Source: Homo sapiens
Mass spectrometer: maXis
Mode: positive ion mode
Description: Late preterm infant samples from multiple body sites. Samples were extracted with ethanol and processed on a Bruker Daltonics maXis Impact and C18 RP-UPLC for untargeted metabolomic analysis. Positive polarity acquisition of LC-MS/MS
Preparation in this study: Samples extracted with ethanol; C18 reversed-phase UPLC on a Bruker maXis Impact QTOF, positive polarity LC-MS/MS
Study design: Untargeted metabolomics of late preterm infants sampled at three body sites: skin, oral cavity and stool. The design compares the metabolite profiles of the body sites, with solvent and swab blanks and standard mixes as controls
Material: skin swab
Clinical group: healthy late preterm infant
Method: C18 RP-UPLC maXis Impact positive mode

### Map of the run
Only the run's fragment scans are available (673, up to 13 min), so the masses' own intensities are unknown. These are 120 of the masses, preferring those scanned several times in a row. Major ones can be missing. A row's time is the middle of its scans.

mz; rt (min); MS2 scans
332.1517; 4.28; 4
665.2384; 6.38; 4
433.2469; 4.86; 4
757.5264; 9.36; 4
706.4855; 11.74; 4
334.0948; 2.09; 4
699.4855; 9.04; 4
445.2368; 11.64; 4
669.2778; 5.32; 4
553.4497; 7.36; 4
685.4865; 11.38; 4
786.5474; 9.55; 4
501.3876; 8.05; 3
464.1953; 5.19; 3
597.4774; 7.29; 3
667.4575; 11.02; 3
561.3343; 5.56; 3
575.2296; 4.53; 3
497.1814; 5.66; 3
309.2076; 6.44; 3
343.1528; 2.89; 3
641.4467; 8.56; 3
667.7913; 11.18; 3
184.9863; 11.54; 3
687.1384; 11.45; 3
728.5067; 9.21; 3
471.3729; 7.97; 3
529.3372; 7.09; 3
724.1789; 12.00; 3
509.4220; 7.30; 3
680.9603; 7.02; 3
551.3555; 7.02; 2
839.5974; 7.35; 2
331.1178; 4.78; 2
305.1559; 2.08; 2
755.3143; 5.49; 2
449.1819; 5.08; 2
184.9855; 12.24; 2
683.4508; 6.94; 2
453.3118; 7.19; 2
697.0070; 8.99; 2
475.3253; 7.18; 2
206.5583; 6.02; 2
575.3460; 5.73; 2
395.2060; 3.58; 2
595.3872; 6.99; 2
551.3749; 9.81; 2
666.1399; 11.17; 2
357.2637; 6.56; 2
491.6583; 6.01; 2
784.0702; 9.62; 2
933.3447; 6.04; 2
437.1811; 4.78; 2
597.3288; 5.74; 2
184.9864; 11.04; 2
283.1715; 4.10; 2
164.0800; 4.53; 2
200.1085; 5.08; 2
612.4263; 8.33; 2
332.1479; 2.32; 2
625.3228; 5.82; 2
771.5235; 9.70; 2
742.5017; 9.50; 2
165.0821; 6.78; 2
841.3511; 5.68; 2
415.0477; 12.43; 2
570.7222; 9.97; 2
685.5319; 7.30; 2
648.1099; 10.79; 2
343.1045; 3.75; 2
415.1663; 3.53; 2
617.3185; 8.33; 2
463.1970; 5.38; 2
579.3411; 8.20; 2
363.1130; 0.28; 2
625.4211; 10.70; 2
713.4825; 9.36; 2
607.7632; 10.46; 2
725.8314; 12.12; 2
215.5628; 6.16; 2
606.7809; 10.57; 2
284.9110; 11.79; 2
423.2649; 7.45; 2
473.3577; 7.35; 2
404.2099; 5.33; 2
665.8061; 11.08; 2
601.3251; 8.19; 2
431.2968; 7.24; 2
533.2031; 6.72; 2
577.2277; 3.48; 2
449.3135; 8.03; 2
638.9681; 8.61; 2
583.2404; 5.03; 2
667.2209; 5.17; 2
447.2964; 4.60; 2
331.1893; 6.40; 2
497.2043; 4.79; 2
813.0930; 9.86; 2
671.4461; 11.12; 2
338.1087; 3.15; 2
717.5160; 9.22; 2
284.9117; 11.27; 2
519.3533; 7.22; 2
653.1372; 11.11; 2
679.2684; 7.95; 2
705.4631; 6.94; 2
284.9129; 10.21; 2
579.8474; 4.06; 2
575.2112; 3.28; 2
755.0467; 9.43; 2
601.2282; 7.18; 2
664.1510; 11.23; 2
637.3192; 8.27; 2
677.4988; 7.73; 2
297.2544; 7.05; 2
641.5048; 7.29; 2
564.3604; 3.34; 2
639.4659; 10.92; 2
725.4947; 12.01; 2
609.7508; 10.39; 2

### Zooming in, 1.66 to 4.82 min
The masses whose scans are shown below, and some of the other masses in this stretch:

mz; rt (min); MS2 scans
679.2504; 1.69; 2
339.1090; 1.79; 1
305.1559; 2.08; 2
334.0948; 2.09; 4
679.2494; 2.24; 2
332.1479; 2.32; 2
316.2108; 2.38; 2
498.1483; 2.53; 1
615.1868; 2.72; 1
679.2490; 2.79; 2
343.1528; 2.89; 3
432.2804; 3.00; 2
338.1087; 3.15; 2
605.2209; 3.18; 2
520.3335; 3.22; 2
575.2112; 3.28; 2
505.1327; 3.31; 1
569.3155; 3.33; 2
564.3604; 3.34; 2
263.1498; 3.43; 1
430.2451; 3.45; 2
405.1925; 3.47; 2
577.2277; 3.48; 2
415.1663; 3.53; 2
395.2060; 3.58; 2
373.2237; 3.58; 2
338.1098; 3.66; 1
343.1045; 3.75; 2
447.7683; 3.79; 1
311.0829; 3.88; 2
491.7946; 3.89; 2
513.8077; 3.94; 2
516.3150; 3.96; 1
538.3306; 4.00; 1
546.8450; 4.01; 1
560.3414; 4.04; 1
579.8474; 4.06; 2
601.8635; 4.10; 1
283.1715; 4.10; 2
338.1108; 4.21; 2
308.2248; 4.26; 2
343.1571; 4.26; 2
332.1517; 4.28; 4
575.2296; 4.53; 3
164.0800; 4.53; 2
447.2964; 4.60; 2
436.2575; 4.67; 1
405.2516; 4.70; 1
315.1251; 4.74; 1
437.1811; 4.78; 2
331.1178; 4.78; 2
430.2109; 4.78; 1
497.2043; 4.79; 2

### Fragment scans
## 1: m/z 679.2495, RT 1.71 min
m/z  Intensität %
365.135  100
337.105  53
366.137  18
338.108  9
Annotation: Tentative formulas, best first: C29H43O18+ 0.19.

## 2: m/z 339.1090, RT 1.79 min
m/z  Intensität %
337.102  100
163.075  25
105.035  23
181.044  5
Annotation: [M+Na]+ of C18H18O5; best candidate, uncertain: Diethylene glycol dibenzoate, O=C(OCCOCCOC(=O)c1ccccc1)c1ccccc1. What was isolated is the M+2 isotope of that ion. Estimated probability 0.65.

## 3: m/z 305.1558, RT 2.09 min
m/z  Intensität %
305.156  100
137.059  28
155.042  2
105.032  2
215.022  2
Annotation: [M+Na]+ of C12H26O7, probably Hexaethylene glycol, OCCOCCOCCOCCOCCOCCO. Another ion of the same compound would help confirm this. Estimated probability 0.79.

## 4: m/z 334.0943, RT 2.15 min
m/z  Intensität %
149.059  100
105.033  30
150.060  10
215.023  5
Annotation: Tentative formulas, best first: C11H21NNaO7S+ 0.46; C13H20NO7S+ 0.19.

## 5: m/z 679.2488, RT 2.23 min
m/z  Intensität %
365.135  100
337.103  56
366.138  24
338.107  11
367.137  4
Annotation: Tentative formulas, best first: C29H43O18+ 0.22.

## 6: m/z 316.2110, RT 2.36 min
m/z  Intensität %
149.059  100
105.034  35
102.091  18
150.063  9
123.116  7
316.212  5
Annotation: C16H30NO5+; most likely C16H29NO5 as [M+H]+. No structure assigned. A better scan would help confirm this. Estimated probability 0.83.
Ranked candidates for C16H29NO5 [M+H]+:
COC(=O)CCC(=O)OCCN1C(C)(C)CC(O)CC1(C)C (0.09)
CC1(C)CC(OC(=O)CCCC(=O)O)CC(C)(C)N1CCO (in silico) (0.03)
none of these (0.88)
Assigned peaks:
316.212 C16H30NO5+ (precursor)
149.059 C9H9O2+
123.116 C9H15+
105.034 C7H5O+
102.091 C5H12NO+

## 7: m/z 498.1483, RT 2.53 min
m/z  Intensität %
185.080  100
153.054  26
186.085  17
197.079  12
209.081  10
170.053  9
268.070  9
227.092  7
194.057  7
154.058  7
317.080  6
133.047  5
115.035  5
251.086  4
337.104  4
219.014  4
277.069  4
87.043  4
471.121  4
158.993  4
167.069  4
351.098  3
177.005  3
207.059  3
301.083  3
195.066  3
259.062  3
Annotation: Ion formula probably C19H29N3NaO9S+. Another ion of the same compound would help confirm this. Estimated probability 0.83.
Assigned peaks:
170.053 C4H9N3NaO3+

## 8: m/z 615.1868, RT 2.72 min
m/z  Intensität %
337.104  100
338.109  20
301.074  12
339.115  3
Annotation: Tentative formulas, best first: C34H31O11+ 0.16.

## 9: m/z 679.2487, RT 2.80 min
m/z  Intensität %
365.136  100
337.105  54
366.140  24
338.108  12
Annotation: Tentative formulas, best first: C29H43O18+ 0.21.

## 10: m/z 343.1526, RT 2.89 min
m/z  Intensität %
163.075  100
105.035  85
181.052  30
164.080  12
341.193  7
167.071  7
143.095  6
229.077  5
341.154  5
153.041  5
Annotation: [M+H]+ of C20H22O5; best candidate, uncertain: Di(propylene glycol) dibenzoate, CC(COCC(C)OC(=O)c1ccccc1)OC(=O)c1ccccc1. Estimated probability 0.59. Class: Benzene and substituted derivatives.
Ranked candidates for C20H22O5 [M+H]+:
Di(propylene glycol) dibenzoate, CC(COCC(C)OC(=O)c1ccccc1)OC(=O)c1ccccc1 (0.59)
2-(2-benzoyloxypropoxy)propyl benzoate, CC(COC(=O)c1ccccc1)OCC(C)OC(=O)c1ccccc1 (0.11)
3-(3-benzoyloxypropoxy)propyl benzoate, O=C(OCCCOCCCOC(=O)c1ccccc1)c1ccccc1 (0.10)
2-(1-benzoyloxypropan-2-yloxy)propyl benzoate, CC(COC(=O)c1ccccc1)OC(C)COC(=O)c1ccccc1 (0.09)
none of these (0.11)
Assigned peaks:
181.052 C9H9O4+
167.071 C9H11O3+
163.075 C10H11O2+
105.035 C7H5O+

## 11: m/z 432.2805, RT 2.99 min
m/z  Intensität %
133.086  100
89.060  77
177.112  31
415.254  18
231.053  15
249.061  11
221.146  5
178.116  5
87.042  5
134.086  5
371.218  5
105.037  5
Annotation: [M+NH4]+ of C18H38O10, probably Nonaethylene glycol, OCCOCCOCCOCCOCCOCCOCCOCCOCCO. Estimated probability 0.86. Class: Organooxygen compounds.
Ranked candidates for C18H38O10 [M+NH4]+:
Nonaethylene glycol, OCCOCCOCCOCCOCCOCCOCCOCCOCCO (0.86)
none of these (0.14)
Assigned peaks:
415.254 C18H39O10+ (loss of NH3)
177.112 C8H17O4+ from *CCOCCOCCOCCO
133.086 C6H13O3+ from *CCOCCOCCO
89.060 C4H9O2+ from *CCOCCO

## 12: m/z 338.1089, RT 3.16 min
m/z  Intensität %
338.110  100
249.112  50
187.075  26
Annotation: [M+Na]+ of C18H18O5; best candidate, uncertain: Diethylene glycol dibenzoate, O=C(OCCOCCOC(=O)c1ccccc1)c1ccccc1. What was isolated is the M+1 isotope of that ion. Estimated probability 0.54.

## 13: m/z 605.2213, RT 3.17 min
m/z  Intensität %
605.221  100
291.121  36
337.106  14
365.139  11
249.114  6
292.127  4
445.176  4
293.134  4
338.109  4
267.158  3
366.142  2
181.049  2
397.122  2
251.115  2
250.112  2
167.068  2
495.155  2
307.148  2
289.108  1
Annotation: Likely Lyoniresinol 9'-glucoside, COc1cc(C2c3c(cc(OC)c(O)c3OC)CC(CO)C2COC2OC(CO)C(O)C(O)C2O)cc(OC)c1O or a close isomer (C28H38O13, [M+Na]+). Estimated probability 0.73. Class: Lignan glycosides.
Assigned peaks:
605.221 C28H38NaO13+ (precursor)
495.155 C23H27O12+
445.176 C20H29O11+
397.122 C20H22NaO7+
337.106 C18H18NaO5+
251.115 C10H19O7+
249.114 C14H17O4+
167.068 C7H12NaO3+

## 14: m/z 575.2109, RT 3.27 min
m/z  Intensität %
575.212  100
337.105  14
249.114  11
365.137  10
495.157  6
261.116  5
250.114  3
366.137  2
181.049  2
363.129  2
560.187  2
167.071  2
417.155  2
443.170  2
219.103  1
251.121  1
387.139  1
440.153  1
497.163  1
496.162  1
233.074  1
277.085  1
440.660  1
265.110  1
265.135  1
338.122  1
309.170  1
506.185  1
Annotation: Likely Lyoniside, COc1cc(C2c3c(cc(OC)c(O)c3OC)CC(CO)C2COC2OCC(O)C(O)C2O)cc(OC)c1O or a close isomer (C27H36O12, [M+Na]+). Estimated probability 0.86.
Ranked candidates for C27H36O12 [M+Na]+:
Lyoniside, COc1cc(C2c3c(cc(OC)c(O)c3OC)CC(CO)C2COC2OCC(O)C(O)C2O)cc(OC)c1O (0.42)
none of these (0.58)
Assigned peaks:
575.212 C27H36NaO12+ (precursor)
387.139 C19H24NaO7+
365.137 C20H22NaO5+
337.105 C18H18NaO5+
265.110 C14H17O5+
261.116 C15H17O4+
249.114 C14H17O4+
219.103 C13H15O3+
167.071 C9H11O3+

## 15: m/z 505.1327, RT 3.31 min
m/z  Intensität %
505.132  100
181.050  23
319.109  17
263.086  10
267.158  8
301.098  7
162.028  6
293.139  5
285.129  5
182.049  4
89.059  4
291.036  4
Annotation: C22H26NaO12+; most likely C22H26O12 as [M+Na]+. No structure assigned. Estimated probability 0.92. Class: Tannins. A better scan would help confirm this.
Ranked candidates for C22H26O12 [M+Na]+:
COc1cc(OC2OC(COC(=O)c3cc(OC)c(O)c(OC)c3)C(O)C(O)C2O)ccc1O (0.22)
4-Hydroxy-2-methoxyphenol 1-O-(6-O-syringoyl)glucoside, COc1cc(O)ccc1OC1OC(COC(=O)c2cc(OC)c(O)c(OC)c2)C(O)C(O)C1O (0.20)
none of these (0.58)
Assigned peaks:
505.132 C22H26NaO12+ (precursor)
181.050 C9H9O4+
89.059 C4H9O2+

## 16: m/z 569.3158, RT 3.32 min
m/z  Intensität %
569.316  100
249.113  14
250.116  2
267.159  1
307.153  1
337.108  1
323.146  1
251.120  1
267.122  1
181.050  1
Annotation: [M+Na]+ of C24H50O13, probably dodecaethylene glycol, OCCOCCOCCOCCOCCOCCOCCOCCOCCOCCOCCOCCO. Another ion of the same compound would help confirm this. Estimated probability 0.75.
Assigned peaks:
569.316 C24H50NaO13+ (precursor)
337.108 C11H22NaO10+

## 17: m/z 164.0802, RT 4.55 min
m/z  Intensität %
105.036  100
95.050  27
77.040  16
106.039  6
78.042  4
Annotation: Ion formula probably C10H11O2+. What was isolated is the M+1 isotope of that ion.

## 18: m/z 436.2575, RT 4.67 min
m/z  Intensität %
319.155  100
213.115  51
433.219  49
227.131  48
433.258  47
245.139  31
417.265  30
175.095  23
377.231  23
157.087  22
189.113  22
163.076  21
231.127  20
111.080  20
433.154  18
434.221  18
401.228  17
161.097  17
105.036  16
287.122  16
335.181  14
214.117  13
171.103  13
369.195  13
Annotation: Ion formula C20H38NO9+; adduct and structure open. A better scan would help confirm this. Estimated probability 0.95.
Assigned peaks:
369.195 C19H29O7+
319.155 C18H23O5+
245.139 C12H21O5+
189.113 C9H17O4+
175.095 C8H15O4+
171.103 C9H15O3+
163.076 C10H11O2+
161.097 C11H13O+
157.087 C8H13O3+
111.080 C7H11O+
105.036 C7H5O+

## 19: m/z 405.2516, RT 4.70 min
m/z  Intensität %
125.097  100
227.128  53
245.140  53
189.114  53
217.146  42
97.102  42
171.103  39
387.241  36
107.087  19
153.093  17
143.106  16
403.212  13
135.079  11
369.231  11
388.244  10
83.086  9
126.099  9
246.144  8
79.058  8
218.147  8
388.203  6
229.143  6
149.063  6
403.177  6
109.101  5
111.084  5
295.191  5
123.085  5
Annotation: Ion formula probably C20H37O8+.
Assigned peaks:
387.241 C20H35O7+ (loss of H2O)
369.231 C20H33O6+ (loss of 2 H2O)
295.191 C17H27O4+
245.140 C12H21O5+
229.143 C12H21O4+
227.128 C12H19O4+
217.146 C11H21O4+
189.114 C9H17O4+
171.103 C9H15O3+
153.093 C9H13O2+
143.106 C8H15O2+
135.079 C9H11O+
125.097 C8H13O+
109.101 C8H13+
107.087 C8H11+
97.102 C7H13+
83.086 C6H11+

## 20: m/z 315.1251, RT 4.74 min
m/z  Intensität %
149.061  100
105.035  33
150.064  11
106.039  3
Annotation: [M+H]+ of C18H18O5; best candidate, uncertain: Diethylene glycol dibenzoate, O=C(OCCOCCOC(=O)c1ccccc1)c1ccccc1. Estimated probability 0.56.
Ranked candidates for C18H18O5 [M+H]+:
Diethylene glycol dibenzoate, O=C(OCCOCCOC(=O)c1ccccc1)c1ccccc1 (0.56)
none of these (0.44)
Assigned peaks:
149.061 C9H9O2+
105.035 C7H5O+

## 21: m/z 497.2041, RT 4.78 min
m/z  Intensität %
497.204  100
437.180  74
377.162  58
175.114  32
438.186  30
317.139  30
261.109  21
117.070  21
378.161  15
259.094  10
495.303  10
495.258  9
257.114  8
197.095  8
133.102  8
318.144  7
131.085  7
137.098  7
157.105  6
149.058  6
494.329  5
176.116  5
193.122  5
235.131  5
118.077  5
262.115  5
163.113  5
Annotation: C22H34NaO11+; most likely C22H34O11 as [M+Na]+. No structure assigned. A better scan would help confirm this. Estimated probability 0.86.
Assigned peaks:
497.204 C22H34NaO11+ (precursor)
437.180 C20H30NaO9+ (loss of C2H4O2)
377.162 C20H25O7+
317.139 C16H22NaO5+
261.109 C13H18NaO4+
259.094 C13H16NaO4+
257.114 C14H18NaO3+
175.114 C12H15O+
163.113 C11H15O+
133.102 C10H13+
117.070 C9H9+

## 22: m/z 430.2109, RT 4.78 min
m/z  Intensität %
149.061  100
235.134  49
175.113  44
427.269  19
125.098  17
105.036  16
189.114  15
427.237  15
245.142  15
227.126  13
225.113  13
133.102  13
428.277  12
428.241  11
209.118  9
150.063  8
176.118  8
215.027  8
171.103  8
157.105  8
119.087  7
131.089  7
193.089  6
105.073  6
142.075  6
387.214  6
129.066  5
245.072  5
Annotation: C20H32NO9+; most likely C20H28O9 as [M+NH4]+. No structure assigned. Estimated probability 0.85. Class: Benzene and substituted derivatives. A better scan would help confirm this.
Assigned peaks:
235.134 C14H19O3+
227.126 C12H19O4+
225.113 C12H17O4+
209.118 C12H17O3+
189.114 C9H17O4+
175.113 C12H15O+
171.103 C9H15O3+
149.061 C9H9O2+
133.102 C10H13+
125.098 C8H13O+
119.087 C9H11+

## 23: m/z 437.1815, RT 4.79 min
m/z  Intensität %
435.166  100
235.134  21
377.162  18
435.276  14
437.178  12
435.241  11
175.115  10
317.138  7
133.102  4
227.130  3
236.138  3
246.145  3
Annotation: C20H30NaO9+; most likely C20H30O9 as [M+Na]+. No structure assigned.

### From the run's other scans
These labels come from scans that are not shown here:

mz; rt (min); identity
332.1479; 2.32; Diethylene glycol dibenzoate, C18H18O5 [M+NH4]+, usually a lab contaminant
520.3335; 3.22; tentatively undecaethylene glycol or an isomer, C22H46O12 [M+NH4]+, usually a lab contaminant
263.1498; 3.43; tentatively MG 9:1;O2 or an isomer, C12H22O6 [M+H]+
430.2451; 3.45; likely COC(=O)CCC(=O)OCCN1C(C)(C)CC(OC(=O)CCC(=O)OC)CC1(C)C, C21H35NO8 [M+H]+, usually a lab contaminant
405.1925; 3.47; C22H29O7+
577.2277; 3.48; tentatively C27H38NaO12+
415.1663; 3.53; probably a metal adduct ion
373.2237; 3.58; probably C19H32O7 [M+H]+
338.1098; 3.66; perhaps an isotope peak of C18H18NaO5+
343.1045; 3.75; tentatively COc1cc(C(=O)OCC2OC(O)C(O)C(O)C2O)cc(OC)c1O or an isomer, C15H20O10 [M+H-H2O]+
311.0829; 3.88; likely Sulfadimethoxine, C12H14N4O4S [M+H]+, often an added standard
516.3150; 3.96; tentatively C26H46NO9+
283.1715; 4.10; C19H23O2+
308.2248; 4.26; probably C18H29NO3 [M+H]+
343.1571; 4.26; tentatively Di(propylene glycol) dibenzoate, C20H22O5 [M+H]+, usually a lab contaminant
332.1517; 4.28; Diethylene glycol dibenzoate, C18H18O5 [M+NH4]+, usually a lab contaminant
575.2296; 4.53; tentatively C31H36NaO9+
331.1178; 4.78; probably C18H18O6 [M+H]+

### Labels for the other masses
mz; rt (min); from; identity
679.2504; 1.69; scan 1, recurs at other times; unassigned (perhaps background, or a peak's tail)
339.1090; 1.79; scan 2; perhaps an isotope peak of C18H18NaO5+
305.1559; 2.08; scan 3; likely Hexaethylene glycol, C12H26O7 [M+Na]+, usually a lab contaminant
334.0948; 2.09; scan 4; unassigned
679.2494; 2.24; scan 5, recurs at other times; unassigned (perhaps background, or a peak's tail)
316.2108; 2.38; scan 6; probably C16H29NO5 [M+H]+
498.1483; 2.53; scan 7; tentatively C19H29N3NaO9S+
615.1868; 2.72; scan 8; unassigned
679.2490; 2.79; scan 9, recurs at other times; unassigned (perhaps background, or a peak's tail)
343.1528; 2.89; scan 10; tentatively Di(propylene glycol) dibenzoate, C20H22O5 [M+H]+, usually a lab contaminant
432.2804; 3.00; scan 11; likely Nonaethylene glycol, C18H38O10 [M+NH4]+, usually a lab contaminant
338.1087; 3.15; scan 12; perhaps an isotope peak of C18H18NaO5+
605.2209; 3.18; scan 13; likely Lyoniresinol 9'-glucoside or an isomer, C28H38O13 [M+Na]+
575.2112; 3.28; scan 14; likely Lyoniside or an isomer, C27H36O12 [M+Na]+
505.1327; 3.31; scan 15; probably C22H26O12 [M+Na]+
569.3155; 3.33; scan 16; likely dodecaethylene glycol, C24H50O13 [M+Na]+, usually a lab contaminant
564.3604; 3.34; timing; probably [M+NH4]+ of the molecule that gives 569.3155 (likely dodecaethylene glycol), usually a lab contaminant
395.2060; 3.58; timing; probably [M+Na]+ of the molecule that gives 373.2237 (C19H32O7)
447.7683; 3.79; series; likely a PEG-type polymer or detergent, in a series 44.026 Da apart in neutral mass
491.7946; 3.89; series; likely a PEG-type polymer or detergent, in a series 44.026 Da apart in neutral mass
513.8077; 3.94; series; likely a PEG-type polymer or detergent, in a series 44.026 Da apart in neutral mass
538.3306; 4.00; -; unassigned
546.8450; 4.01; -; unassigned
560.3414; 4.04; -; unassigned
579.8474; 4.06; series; likely a PEG-type polymer or detergent, in a series 44.026 Da apart in neutral mass
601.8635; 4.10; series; likely a PEG-type polymer or detergent, in a series 44.026 Da apart in neutral mass
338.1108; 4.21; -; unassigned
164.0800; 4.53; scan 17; perhaps an isotope peak of C10H11O2+
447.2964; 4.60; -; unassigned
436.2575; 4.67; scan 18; probably C20H38NO9+
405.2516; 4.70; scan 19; tentatively C20H37O8+
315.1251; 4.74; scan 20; tentatively Diethylene glycol dibenzoate, C18H18O5 [M+H]+, usually a lab contaminant
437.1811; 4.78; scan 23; probably C20H30O9 [M+Na]+
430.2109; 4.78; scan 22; probably C20H28O9 [M+NH4]+
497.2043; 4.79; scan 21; probably C22H34O11 [M+Na]+

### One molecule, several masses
- At 3.33 min, 2 masses probably come from one molecule, likely dodecaethylene glycol (C24H50O13), usually a lab contaminant: 569.3155 [M+Na]+ and 564.3604 [M+NH4]+.
- At 3.58 min, 2 masses probably come from one molecule, C19H32O7: 373.2237 [M+H]+ and 395.2060 [M+Na]+.